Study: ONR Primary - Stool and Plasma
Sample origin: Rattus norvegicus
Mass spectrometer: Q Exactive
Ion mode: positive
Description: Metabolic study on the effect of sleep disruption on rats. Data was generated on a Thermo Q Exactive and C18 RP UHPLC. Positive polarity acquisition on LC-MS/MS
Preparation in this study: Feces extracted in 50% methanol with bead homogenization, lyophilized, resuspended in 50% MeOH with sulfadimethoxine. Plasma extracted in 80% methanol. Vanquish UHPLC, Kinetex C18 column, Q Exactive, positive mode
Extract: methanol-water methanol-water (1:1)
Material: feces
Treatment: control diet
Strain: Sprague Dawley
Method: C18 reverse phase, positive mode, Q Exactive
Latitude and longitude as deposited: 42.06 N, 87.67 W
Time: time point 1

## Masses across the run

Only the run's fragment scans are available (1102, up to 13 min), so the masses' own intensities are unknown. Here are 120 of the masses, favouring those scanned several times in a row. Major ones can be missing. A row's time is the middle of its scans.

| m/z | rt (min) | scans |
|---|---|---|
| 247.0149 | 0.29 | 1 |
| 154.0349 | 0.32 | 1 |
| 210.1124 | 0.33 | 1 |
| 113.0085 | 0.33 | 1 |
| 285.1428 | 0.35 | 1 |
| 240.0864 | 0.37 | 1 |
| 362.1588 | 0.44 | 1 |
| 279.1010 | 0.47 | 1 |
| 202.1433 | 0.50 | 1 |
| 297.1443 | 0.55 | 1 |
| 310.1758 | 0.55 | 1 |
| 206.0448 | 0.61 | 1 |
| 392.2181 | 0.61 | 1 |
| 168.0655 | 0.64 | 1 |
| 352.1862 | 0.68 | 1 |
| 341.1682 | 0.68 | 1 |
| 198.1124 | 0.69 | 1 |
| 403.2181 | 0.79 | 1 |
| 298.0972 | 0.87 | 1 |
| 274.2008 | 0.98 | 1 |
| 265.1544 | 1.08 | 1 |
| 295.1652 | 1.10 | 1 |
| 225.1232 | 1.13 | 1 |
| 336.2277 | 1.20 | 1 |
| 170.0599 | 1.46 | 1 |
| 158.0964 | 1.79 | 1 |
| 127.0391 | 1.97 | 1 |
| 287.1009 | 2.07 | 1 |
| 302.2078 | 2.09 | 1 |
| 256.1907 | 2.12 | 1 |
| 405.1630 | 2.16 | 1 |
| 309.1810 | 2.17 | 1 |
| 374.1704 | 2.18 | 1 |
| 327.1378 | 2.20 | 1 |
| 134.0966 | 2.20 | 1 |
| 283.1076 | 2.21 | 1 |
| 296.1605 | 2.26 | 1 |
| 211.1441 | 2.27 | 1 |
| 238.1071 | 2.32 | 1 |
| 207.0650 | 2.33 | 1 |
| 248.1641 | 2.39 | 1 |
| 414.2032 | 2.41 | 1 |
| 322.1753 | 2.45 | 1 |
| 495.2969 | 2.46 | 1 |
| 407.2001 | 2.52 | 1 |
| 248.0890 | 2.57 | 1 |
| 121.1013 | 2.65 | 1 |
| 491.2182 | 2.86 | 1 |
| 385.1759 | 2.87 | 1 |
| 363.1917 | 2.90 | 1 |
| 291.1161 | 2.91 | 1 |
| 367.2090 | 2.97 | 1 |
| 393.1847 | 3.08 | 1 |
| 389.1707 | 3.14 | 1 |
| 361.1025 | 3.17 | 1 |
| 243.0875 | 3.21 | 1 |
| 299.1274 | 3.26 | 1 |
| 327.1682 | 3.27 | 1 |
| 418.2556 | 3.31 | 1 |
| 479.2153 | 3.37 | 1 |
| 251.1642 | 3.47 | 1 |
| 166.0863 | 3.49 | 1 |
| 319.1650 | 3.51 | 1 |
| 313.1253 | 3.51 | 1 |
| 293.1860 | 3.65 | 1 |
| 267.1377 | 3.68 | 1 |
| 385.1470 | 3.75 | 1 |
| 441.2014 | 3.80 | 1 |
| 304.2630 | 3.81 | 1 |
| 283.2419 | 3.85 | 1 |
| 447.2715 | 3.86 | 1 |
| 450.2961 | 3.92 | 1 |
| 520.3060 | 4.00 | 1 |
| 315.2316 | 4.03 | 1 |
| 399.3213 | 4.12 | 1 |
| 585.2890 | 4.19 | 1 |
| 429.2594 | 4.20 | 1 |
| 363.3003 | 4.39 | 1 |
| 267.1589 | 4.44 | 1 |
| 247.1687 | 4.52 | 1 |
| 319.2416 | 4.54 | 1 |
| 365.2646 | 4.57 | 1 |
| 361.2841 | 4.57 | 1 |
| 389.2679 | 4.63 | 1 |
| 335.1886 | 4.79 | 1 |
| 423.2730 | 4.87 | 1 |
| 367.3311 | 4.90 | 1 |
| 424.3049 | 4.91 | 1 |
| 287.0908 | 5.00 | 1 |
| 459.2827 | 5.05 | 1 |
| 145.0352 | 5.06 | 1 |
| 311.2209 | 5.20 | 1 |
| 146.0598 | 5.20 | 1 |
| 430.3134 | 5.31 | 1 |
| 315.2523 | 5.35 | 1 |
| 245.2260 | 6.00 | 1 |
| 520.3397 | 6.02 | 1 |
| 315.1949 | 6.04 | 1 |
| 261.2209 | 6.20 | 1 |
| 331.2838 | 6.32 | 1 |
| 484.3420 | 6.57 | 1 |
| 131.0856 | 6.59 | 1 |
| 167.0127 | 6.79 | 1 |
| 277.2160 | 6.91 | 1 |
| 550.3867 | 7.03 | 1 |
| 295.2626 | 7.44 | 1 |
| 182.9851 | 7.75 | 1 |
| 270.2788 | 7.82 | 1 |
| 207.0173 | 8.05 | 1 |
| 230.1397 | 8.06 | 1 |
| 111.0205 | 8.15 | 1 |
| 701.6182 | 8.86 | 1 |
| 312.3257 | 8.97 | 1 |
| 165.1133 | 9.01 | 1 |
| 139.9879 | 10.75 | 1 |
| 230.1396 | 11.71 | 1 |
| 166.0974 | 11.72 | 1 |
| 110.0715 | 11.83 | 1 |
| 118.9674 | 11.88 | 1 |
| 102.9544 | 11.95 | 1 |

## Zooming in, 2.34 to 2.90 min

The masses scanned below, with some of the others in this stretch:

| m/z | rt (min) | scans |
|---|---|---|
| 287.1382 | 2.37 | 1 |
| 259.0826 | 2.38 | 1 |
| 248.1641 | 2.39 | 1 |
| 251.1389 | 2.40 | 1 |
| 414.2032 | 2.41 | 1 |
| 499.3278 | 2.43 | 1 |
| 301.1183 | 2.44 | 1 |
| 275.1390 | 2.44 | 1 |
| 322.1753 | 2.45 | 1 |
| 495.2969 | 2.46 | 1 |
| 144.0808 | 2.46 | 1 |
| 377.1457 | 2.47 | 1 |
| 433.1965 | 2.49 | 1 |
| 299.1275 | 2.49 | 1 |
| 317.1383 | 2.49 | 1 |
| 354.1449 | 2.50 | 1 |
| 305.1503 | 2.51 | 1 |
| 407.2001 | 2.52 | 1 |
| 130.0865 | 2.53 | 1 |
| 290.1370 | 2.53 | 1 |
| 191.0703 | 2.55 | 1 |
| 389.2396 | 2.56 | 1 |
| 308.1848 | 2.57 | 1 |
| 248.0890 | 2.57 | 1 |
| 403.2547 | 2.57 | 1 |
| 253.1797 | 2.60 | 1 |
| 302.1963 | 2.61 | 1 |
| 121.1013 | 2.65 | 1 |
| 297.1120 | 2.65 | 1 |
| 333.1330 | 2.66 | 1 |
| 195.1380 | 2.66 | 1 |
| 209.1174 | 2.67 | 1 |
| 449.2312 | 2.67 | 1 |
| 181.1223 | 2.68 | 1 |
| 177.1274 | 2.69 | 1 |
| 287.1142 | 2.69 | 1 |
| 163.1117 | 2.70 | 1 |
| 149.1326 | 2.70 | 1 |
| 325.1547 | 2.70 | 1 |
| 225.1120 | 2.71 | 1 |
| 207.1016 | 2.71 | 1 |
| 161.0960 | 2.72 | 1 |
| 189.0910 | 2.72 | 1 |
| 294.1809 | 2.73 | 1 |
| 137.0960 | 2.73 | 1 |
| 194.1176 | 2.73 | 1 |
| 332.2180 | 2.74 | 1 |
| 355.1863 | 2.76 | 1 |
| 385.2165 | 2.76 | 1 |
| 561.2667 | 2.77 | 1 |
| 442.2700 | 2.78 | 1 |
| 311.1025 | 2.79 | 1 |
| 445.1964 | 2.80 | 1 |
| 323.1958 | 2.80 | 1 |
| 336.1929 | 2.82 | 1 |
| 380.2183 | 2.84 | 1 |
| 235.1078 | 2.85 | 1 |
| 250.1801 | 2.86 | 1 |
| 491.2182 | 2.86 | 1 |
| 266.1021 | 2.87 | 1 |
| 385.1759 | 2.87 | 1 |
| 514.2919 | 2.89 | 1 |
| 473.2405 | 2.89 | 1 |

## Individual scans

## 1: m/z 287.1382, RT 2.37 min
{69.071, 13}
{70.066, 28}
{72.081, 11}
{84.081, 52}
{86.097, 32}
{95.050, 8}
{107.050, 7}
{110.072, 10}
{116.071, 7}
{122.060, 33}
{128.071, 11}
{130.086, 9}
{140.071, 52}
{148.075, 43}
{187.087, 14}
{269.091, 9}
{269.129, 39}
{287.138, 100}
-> Tentative composition C16H19N2O3+. Possibly formed in the source. Estimated probability 0.58.
Peaks:
  69.071: C5H9+
  70.066: C4H8N+
  72.081: C4H10N+
  84.081: C5H10N+
  86.097: C5H12N+
  95.050: C6H7O+
  107.050: C7H7O+
  116.071: C5H10NO2+
  122.060: C7H8NO+
  128.071: C6H10NO2+
  130.086: C6H12NO2+
  140.071: C7H10NO2+
  148.075: C9H10NO+
  187.087: C11H11N2O+
  269.129: C16H17N2O2+
  287.138: C16H19N2O3+ (precursor)

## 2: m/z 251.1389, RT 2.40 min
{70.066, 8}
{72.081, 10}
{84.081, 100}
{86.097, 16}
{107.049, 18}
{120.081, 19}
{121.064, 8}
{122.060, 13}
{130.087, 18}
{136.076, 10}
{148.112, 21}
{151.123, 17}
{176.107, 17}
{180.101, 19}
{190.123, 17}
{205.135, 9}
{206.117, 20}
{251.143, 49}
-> Tentative composition C13H19N2O3+. Estimated probability 0.89.
Peaks:
  70.066: C4H8N+
  72.081: C4H10N+
  84.081: C5H10N+
  86.097: C5H12N+
  107.049: C7H7O+
  120.081: C8H10N+
  121.064: C8H9O+
  122.060: C7H8NO+
  130.087: C6H12NO2+
  136.076: C8H10NO+
  148.112: C10H14N+
  151.123: C9H15N2+
  176.107: C11H14NO+
  180.101: C10H14NO2+
  190.123: C12H16NO+
  206.117: C12H16NO2+

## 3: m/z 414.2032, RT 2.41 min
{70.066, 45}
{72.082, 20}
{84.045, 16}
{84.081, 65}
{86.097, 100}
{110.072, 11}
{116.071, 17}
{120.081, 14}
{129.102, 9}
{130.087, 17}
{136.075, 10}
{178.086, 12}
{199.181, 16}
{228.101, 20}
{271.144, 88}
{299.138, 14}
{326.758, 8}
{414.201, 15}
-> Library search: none. Formula candidates: C22H28N3O5+ 0.09. Small ions: 130.087 C6H12NO2+, 129.102 C6H13N2O+, 120.081 C8H10N+, 116.071 C5H10NO2+, 110.072 C5H8N3+, 86.097 C5H12N+, 84.081 C5H10N+, 84.045 C4H6NO+, 72.082 C4H10N+, 70.066 C4H8N+. Often a marker: 86.097 (leucine or isoleucine immonium), 84.081 (lysine or pipecolate immonium), 84.045 (glutamate or glutamine fragment); isomers are possible.

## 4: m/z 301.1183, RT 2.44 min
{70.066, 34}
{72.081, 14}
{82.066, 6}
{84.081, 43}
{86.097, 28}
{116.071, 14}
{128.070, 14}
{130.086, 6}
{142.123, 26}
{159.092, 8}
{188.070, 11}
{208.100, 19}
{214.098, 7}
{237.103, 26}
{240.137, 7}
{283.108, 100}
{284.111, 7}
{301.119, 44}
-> Tentative composition C16H17N2O4+. Estimated probability 0.58.
Peaks:
  70.066: C4H8N+
  72.081: C4H10N+
  82.066: C5H8N+
  84.081: C5H10N+
  116.071: C5H10NO2+
  128.070: C6H10NO2+
  130.086: C6H12NO2+
  159.092: C10H11N2+
  208.100: C14H12N2+•
  237.103: C15H13N2O+
  283.108: C16H15N2O3+
  301.119: C16H17N2O4+ (precursor)

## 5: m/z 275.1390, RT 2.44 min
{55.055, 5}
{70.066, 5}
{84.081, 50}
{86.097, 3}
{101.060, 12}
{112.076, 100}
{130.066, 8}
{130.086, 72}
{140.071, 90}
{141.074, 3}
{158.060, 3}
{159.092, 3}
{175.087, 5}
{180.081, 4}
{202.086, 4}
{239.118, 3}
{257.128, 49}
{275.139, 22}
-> C15H19N2O3+; most likely C15H18N2O3 as [M+H]+. No structure assigned. Estimated probability 0.95.
Peaks:
  55.055: C4H7+
  70.066: C4H8N+
  84.081: C5H10N+
  101.060: C5H9O2+
  112.076: C6H10NO+
  130.066: C9H8N+
  130.086: C6H12NO2+
  140.071: C7H10NO2+
  175.087: C10H11N2O+
  257.128: C15H17N2O2+
  275.139: C15H19N2O3+ (precursor)
Structure candidates for C15H18N2O3 [M+H]+, most likely first:
  O=C(O)CCCCNCC(=O)c1c[nH]c2ccccc12 (in silico), p=10%
  not listed, p=90%

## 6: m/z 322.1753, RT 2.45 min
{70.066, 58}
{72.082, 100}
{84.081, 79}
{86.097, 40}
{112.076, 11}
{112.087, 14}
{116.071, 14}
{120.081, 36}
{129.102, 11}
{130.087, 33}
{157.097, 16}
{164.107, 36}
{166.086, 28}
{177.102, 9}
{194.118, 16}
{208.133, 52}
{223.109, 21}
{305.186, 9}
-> C16H24N3O4+; most likely C16H23N3O4 as [M+H]+. No structure assigned. Estimated probability 0.97.
Peaks:
  70.066: C4H8N+
  72.082: C4H10N+
  84.081: C5H10N+
  86.097: C5H12N+
  112.076: C6H10NO+
  112.087: C5H10N3+
  116.071: C5H10NO2+
  120.081: C8H10N+
  129.102: C6H13N2O+
  130.087: C6H12NO2+
  157.097: C7H13N2O2+
  164.107: C10H14NO+
  166.086: C9H12NO2+
  177.102: C10H13N2O+
  194.118: C11H16NO2+
  208.133: C12H18NO2+
  223.109: C11H15N2O3+
Structure candidates for C16H23N3O4 [M+H]+, most likely first:
  Val-Gly-Phe, CC(C)C(N)C(=O)NCC(=O)NC(Cc1ccccc1)C(=O)O, p=18%
  not listed, p=82%

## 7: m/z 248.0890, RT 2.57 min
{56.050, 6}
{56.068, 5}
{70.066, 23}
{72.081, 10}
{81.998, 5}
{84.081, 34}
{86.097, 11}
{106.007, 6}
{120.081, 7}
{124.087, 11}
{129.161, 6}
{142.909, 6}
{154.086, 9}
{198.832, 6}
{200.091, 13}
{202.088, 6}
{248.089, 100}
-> C11H15NNaO4+; most likely C11H15NO4 as [M+Na]+. No structure assigned. A better scan would help confirm this. Estimated probability 0.77.
Peaks:
  56.050: C3H6N+
  70.066: C4H8N+
  72.081: C4H10N+
  84.081: C5H10N+
  86.097: C5H12N+
  120.081: C8H10N+
  154.086: C8H12NO2+
  200.091: C9H14NO4+
  248.089: C11H15NNaO4+ (precursor)
Structure candidates for C11H15NO4 [M+Na]+, most likely first:
  Etilevodopa, CCOC(=O)C(N)Cc1ccc(O)c(O)c1, p=24%
  COC(=O)C1=C(C)NC(C)=C(C(=O)OC)C1, p=3%
  not listed, p=73%

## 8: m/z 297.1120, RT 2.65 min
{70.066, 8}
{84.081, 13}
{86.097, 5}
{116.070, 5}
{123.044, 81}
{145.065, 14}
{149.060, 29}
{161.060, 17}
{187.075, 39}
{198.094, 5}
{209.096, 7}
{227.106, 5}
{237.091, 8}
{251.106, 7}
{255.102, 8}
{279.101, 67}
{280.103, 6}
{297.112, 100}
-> The ion is best explained as C18H17O4+.
Peaks:
  123.044: C7H7O2+
  145.065: C10H9O+
  149.060: C9H9O2+
  161.060: C10H9O2+
  187.075: C12H11O2+
  209.096: C15H13O+
  227.106: C15H15O2+
  237.091: C16H13O2+
  255.102: C16H15O3+
  279.101: C18H15O3+
  297.112: C18H17O4+ (precursor)

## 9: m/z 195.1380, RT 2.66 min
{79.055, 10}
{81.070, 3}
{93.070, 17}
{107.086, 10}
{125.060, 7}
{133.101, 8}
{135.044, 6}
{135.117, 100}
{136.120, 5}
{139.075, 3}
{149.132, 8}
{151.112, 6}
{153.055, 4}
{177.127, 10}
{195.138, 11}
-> Composition C12H19O2+; not identified further. Estimated probability 1.00.
Peaks:
  79.055: C6H7+
  93.070: C7H9+
  107.086: C8H11+
  125.060: C7H9O2+
  133.101: C10H13+
  135.117: C10H15+
  149.132: C11H17+
  151.112: C10H15O+
  177.127: C12H17O+
  195.138: C12H19O2+ (precursor)

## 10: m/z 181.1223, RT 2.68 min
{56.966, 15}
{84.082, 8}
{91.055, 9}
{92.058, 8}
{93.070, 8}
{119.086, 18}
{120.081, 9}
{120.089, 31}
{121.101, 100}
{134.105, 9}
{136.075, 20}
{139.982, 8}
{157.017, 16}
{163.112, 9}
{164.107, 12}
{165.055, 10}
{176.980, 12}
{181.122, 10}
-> Composition C11H17O2+; not identified further. Estimated probability 0.99.
Peaks:
  91.055: C7H7+
  93.070: C7H9+
  119.086: C9H11+
  121.101: C9H13+
  163.112: C11H15O+
  181.122: C11H17O2+ (precursor)
Structure candidates for C11H16O2 [M+H]+, most likely first:
  Dihydroactinidiolide, CC1(C)CCCC2(C)OC(=O)C=C12, p=26%
  methyl 2-(6,6-dimethylcyclohexa-1,3-dien-1-yl)acetate, COC(=O)CC1=CC=CCC1(C)C, p=13%
  COC(=O)C1C=CC(C)(C)C=CC1 (in silico), p=3%
  not listed, p=58%

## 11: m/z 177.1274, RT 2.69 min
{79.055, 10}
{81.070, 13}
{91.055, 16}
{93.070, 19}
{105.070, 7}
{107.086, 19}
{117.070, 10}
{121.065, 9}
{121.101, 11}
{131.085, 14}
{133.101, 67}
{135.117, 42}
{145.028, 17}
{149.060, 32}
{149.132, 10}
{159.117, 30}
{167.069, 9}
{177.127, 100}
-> Composition C12H17O+; not identified further. Estimated probability 1.00.
Peaks:
  79.055: C6H7+
  81.070: C6H9+
  91.055: C7H7+
  93.070: C7H9+
  105.070: C8H9+
  107.086: C8H11+
  117.070: C9H9+
  121.065: C8H9O+
  121.101: C9H13+
  131.085: C10H11+
  133.101: C10H13+
  135.117: C10H15+
  149.132: C11H17+
  159.117: C12H15+
  177.127: C12H17O+ (precursor)

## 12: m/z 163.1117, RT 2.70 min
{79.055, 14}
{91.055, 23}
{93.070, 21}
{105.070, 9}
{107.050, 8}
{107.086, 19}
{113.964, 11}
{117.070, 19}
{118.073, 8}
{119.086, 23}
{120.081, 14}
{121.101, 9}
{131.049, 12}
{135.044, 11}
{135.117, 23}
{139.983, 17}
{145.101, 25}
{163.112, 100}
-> The ion is best explained as C11H15O+.
Peaks:
  79.055: C6H7+
  91.055: C7H7+
  93.070: C7H9+
  105.070: C8H9+
  107.050: C7H7O+
  107.086: C8H11+
  117.070: C9H9+
  119.086: C9H11+
  121.101: C9H13+
  135.117: C10H15+
  145.101: C11H13+
  163.112: C11H15O+ (precursor)

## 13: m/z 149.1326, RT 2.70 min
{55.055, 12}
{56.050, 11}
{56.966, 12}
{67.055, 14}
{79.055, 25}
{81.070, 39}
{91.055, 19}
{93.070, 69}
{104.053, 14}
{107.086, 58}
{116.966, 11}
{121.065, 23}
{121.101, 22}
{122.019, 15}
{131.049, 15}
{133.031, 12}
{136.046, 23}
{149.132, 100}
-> Composition C11H17+; not identified further. Estimated probability 1.00.
Peaks:
  55.055: C4H7+
  67.055: C5H7+
  79.055: C6H7+
  81.070: C6H9+
  91.055: C7H7+
  93.070: C7H9+
  107.086: C8H11+
  121.101: C9H13+
  149.132: C11H17+ (precursor)

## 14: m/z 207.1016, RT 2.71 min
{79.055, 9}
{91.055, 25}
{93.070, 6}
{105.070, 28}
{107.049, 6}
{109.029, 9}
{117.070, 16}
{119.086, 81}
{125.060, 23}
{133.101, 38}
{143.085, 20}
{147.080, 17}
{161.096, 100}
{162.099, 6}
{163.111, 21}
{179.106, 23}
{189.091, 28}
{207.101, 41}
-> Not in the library, but it fragments like 2-Methyl-3-methoxy-4-phenylbutyric acid (COC(Cc1ccccc1)C(C)C(=O)O) offset by -2.0157 = -H2. So [M+H]+ of C12H14O3. The formula is firmer than the structure.
Peaks:
  79.055: C6H7+
  91.055: C7H7+
  93.070: C7H9+
  105.070: C8H9+
  107.049: C7H7O+
  117.070: C9H9+
  119.086: C9H11+
  133.101: C10H13+
  143.085: C11H11+
  147.080: C10H11O+
  161.096: C11H13O+
  163.111: C11H15O+
  179.106: C11H15O2+
  189.091: C12H13O2+
  207.101: C12H15O3+ (precursor)

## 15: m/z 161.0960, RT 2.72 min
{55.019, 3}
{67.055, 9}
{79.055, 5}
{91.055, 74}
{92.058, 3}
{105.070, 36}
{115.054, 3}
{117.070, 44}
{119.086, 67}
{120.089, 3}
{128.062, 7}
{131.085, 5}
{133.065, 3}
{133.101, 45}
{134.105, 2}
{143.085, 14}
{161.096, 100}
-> Composition C11H13O+; not identified further. Estimated probability 1.00.
Peaks:
  67.055: C5H7+
  79.055: C6H7+
  91.055: C7H7+
  105.070: C8H9+
  117.070: C9H9+
  119.086: C9H11+
  131.085: C10H11+
  133.065: C9H9O+
  133.101: C10H13+
  143.085: C11H11+
  161.096: C11H13O+ (precursor)

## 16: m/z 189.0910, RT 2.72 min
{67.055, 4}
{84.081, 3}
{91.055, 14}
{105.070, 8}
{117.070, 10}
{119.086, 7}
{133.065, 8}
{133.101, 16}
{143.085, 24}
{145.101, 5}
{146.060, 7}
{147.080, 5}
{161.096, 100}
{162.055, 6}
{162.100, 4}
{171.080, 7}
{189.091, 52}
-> Comes out with scan 14, and together they fit one molecule, C12H14O3, as [M+H]+ there and [M+H-H2O]+ here. So this ion is probably C12H13O2+.
Peaks:
  91.055: C7H7+
  105.070: C8H9+
  117.070: C9H9+
  119.086: C9H11+
  133.065: C9H9O+
  133.101: C10H13+
  143.085: C11H11+
  145.101: C11H13+
  147.080: C10H11O+
  161.096: C11H13O+
  171.080: C12H11O+
  189.091: C12H13O2+ (precursor)
Structure candidates for C12H14O3 [M+H-H2O]+, most likely first:
  7-(5-oxocyclopenten-1-yl)hept-5-ynoic acid, O=C(O)CCCC#CCC1=CCCC1=O, p=7%
  9-butylidene-8,10-dioxatricyclo[4.3.1.01,6]dec-4-en-7-one, CCCC=C1OC(=O)C23C=CCCC12O3, p=3%
  not listed, p=90%

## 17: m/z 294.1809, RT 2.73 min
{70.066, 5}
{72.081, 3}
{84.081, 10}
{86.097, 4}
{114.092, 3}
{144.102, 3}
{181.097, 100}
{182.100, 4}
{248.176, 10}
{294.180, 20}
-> Tentative composition C15H24N3O3+. Estimated probability 0.69. Likely class: Carboxylic acids and derivatives.
Peaks:
  70.066: C4H8N+
  84.081: C5H10N+
  181.097: C9H13N2O2+
  248.176: C14H22N3O+
  294.180: C15H24N3O3+ (precursor)

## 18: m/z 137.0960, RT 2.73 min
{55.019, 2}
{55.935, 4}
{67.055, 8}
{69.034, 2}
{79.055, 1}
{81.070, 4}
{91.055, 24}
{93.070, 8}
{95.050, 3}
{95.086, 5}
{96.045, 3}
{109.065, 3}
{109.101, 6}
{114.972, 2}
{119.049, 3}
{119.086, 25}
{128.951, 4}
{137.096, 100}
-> Composition C9H13O+; not identified further. Estimated probability 1.00.
Peaks:
  55.019: C3H3O+
  67.055: C5H7+
  69.034: C4H5O+
  79.055: C6H7+
  81.070: C6H9+
  91.055: C7H7+
  93.070: C7H9+
  95.050: C6H7O+
  95.086: C7H11+
  109.065: C7H9O+
  109.101: C8H13+
  119.086: C9H11+
  137.096: C9H13O+ (precursor)

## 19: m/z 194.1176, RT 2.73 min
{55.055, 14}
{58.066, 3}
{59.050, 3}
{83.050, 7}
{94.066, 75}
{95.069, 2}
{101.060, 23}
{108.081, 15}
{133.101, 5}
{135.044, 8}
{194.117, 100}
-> Composition C11H16NO2+; not identified further. Estimated probability 0.99.
Peaks:
  55.055: C4H7+
  83.050: C5H7O+
  94.066: C6H8N+
  101.060: C5H9O2+
  108.081: C7H10N+
  133.101: C10H13+
  135.044: C8H7O2+
  194.117: C11H16NO2+ (precursor)

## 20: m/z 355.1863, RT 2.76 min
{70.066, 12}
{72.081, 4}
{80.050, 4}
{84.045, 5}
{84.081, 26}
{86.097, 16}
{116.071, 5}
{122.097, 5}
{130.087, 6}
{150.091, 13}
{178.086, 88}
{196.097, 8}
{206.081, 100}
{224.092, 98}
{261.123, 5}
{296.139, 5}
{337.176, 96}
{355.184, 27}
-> Tentative composition C17H27N2O6+. Estimated probability 0.54.
Peaks:
  70.066: C4H8N+
  72.081: C4H10N+
  80.050: C5H6N+
  84.045: C4H6NO+
  84.081: C5H10N+
  86.097: C5H12N+
  116.071: C5H10NO2+
  122.097: C8H12N+
  130.087: C6H12NO2+
  150.091: C9H12NO+
  178.086: C10H12NO2+
  196.097: C10H14NO3+
  206.081: C11H12NO3+
  224.092: C11H14NO4+
  261.123: C14H17N2O3+
  337.176: C17H25N2O5+
  355.184: C17H27N2O6+ (precursor)

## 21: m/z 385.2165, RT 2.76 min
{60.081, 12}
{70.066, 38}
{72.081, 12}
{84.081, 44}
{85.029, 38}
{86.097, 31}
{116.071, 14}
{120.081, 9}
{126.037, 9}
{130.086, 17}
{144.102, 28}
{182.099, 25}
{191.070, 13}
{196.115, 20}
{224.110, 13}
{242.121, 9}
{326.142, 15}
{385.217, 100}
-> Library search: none. Formula: undetermined. Small ions: 144.102 C7H14NO2+, 130.086 C6H12NO2+, 120.081 C8H10N+, 116.071 C5H10NO2+, 86.097 C5H12N+, 85.029 C4H5O2+, 84.081 C5H10N+, 72.081 C4H10N+, 70.066 C4H8N+, 60.081 C3H10N+. Often a marker: 120.081 (phenylalanine immonium), 86.097 (leucine or isoleucine immonium), 85.029 (the acylcarnitine marker); isomers are possible.

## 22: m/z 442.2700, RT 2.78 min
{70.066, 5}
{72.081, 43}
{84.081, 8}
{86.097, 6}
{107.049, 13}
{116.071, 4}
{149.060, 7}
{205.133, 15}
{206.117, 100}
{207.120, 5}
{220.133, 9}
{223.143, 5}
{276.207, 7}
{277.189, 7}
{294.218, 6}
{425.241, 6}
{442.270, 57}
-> C25H36N3O4+; most likely C25H35N3O4 as [M+H]+. No structure assigned. Estimated probability 0.96. Likely class: Phenols.
Peaks:
  70.066: C4H8N+
  72.081: C4H10N+
  84.081: C5H10N+
  86.097: C5H12N+
  107.049: C7H7O+
  116.071: C5H10NO2+
  149.060: C9H9O2+
  205.133: C12H17N2O+
  206.117: C12H16NO2+
  220.133: C13H18NO2+
  276.207: C16H26N3O+
  294.218: C16H28N3O2+
  442.270: C25H36N3O4+ (precursor)
Structure candidates for C25H35N3O4 [M+H]+, most likely first:
  NCCCCN(CCCNC(=O)CCc1ccc(O)cc1)C(=O)CCc1ccc(O)cc1 (in silico), p=17%
  O=C(CCc1ccc(O)cc1)NCCCCNCCCNC(=O)CCc1ccc(O)cc1 (in silico), p=3%
  not listed, p=80%

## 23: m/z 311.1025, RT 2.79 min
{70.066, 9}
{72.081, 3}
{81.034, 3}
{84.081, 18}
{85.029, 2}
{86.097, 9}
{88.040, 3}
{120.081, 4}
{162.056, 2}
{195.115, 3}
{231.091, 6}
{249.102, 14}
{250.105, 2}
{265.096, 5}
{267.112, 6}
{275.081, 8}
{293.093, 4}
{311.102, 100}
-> Formula only (level 4): C17H14N2O4, [M+H]+.
Peaks:
  70.066: C4H8N+
  81.034: C5H5O+
  85.029: C4H5O2+
  88.040: C3H6NO2+
  120.081: C8H10N+
  162.056: C9H8NO2+
  231.091: C16H11N2+
  249.102: C16H13N2O+
  267.112: C16H15N2O2+
  275.081: C17H11N2O2+
  293.093: C17H13N2O3+
  311.102: C17H15N2O4+ (precursor)

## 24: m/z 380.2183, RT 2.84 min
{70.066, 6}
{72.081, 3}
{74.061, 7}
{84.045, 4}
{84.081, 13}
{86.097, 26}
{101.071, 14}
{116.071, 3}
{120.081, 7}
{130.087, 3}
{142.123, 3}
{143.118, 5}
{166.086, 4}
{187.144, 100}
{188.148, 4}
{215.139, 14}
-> C19H30N3O5+; most likely C19H29N3O5 as [M+H]+. No structure assigned. Estimated probability 0.99. Likely class: Polypeptides.
Peaks:
  70.066: C4H8N+
  74.061: C3H8NO+
  84.081: C5H10N+
  86.097: C5H12N+
  101.071: C4H9N2O+
  120.081: C8H10N+
  143.118: C7H15N2O+
  187.144: C9H19N2O2+
  215.139: C10H19N2O3+
Structure candidates for C19H29N3O5 [M+H]+, most likely first:
  Thr-Ile-Phe, CCC(C)C(NC(=O)C(N)C(C)O)C(=O)NC(Cc1ccccc1)C(=O)O, p=44%
  Thr-Leu-Phe, CC(C)CC(NC(=O)C(N)C(C)O)C(=O)NC(Cc1ccccc1)C(=O)O, p=7%
  not listed, p=49%

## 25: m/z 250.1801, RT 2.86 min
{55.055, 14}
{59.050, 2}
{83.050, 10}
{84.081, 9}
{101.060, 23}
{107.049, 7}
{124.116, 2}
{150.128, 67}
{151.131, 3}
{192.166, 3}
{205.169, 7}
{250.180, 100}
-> Composition C15H24NO2+; not identified further. Estimated probability 1.00.
Peaks:
  55.055: C4H7+
  83.050: C5H7O+
  84.081: C5H10N+
  101.060: C5H9O2+
  107.049: C7H7O+
  150.128: C10H16N+
  250.180: C15H24NO2+ (precursor)

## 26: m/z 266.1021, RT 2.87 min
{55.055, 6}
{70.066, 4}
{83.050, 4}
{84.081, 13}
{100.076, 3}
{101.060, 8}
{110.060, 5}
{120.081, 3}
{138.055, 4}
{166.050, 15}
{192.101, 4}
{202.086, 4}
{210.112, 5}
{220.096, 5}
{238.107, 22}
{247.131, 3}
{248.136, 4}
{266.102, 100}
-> Composition C13H16NO5+; not identified further. Estimated probability 0.92.
Peaks:
  55.055: C4H7+
  70.066: C4H8N+
  83.050: C5H7O+
  84.081: C5H10N+
  100.076: C5H10NO+
  101.060: C5H9O2+
  110.060: C6H8NO+
  120.081: C8H10N+
  138.055: C7H8NO2+
  166.050: C8H8NO3+
  202.086: C12H12NO2+
  210.112: C11H16NO3+
  238.107: C12H16NO4+
  266.102: C13H16NO5+ (precursor)

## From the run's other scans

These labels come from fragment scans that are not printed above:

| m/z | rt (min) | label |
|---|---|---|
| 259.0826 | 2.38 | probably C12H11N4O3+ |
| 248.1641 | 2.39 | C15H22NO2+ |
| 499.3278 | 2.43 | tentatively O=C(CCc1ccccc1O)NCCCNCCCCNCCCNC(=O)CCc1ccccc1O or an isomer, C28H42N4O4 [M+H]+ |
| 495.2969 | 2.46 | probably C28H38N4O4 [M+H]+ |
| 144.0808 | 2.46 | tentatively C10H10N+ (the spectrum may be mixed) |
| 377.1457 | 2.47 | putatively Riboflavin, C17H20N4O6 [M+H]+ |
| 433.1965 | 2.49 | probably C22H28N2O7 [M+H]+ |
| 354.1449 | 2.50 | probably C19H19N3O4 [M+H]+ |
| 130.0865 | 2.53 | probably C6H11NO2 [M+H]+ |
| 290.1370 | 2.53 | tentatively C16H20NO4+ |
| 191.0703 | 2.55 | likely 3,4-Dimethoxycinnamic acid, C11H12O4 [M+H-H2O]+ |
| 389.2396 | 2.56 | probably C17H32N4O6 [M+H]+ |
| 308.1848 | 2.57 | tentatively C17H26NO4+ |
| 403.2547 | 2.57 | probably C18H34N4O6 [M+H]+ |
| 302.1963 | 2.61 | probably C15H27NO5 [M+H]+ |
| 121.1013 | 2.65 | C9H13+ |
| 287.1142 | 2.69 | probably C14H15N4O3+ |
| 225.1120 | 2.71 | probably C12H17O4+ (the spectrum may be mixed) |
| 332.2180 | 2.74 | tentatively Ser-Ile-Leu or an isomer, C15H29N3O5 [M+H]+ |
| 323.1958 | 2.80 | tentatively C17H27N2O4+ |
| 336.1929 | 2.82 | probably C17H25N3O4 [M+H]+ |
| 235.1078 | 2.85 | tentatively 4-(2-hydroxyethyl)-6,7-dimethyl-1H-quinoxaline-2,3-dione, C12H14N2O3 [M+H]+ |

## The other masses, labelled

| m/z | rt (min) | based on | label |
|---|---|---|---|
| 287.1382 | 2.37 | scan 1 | tentatively C16H19N2O3+ |
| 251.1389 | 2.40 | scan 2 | tentatively C13H19N2O3+ |
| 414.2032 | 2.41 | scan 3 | not assigned |
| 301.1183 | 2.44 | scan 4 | tentatively C16H17N2O4+ |
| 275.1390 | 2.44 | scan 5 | probably C15H18N2O3 [M+H]+ |
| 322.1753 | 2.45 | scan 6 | probably C16H23N3O4 [M+H]+ |
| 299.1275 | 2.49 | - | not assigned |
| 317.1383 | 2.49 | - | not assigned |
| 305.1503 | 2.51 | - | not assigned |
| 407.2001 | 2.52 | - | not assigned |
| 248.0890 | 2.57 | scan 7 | probably C11H15NO4 [M+Na]+ |
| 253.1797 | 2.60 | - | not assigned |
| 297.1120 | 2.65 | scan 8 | C18H17O4+ |
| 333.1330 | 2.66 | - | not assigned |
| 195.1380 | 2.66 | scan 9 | C12H19O2+ |
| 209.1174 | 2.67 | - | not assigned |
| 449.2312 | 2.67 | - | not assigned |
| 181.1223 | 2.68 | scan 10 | C11H17O2+ |
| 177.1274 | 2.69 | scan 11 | C12H17O+ |
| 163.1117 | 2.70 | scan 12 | C11H15O+ |
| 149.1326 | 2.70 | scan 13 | C11H17+ |
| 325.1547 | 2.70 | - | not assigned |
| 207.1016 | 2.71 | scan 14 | probably C12H14O3 [M+H]+ |
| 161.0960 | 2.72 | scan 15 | C11H13O+ |
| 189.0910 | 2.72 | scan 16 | C12H13O2+ |
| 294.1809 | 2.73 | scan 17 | tentatively C15H24N3O3+ |
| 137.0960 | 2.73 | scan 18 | C9H13O+ |
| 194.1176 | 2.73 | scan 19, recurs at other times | C11H16NO2+ (perhaps background, or a peak's tail) |
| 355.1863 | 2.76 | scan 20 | tentatively C17H27N2O6+ |
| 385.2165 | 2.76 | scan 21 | not assigned |
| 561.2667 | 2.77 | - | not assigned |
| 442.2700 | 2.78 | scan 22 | probably C25H35N3O4 [M+H]+ |
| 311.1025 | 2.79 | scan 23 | probably C17H14N2O4 [M+H]+ |
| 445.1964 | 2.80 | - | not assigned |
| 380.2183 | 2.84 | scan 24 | probably C19H29N3O5 [M+H]+ |
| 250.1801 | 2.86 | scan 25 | C15H24NO2+ |
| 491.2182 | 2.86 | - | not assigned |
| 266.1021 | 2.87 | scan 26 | C13H16NO5+ |
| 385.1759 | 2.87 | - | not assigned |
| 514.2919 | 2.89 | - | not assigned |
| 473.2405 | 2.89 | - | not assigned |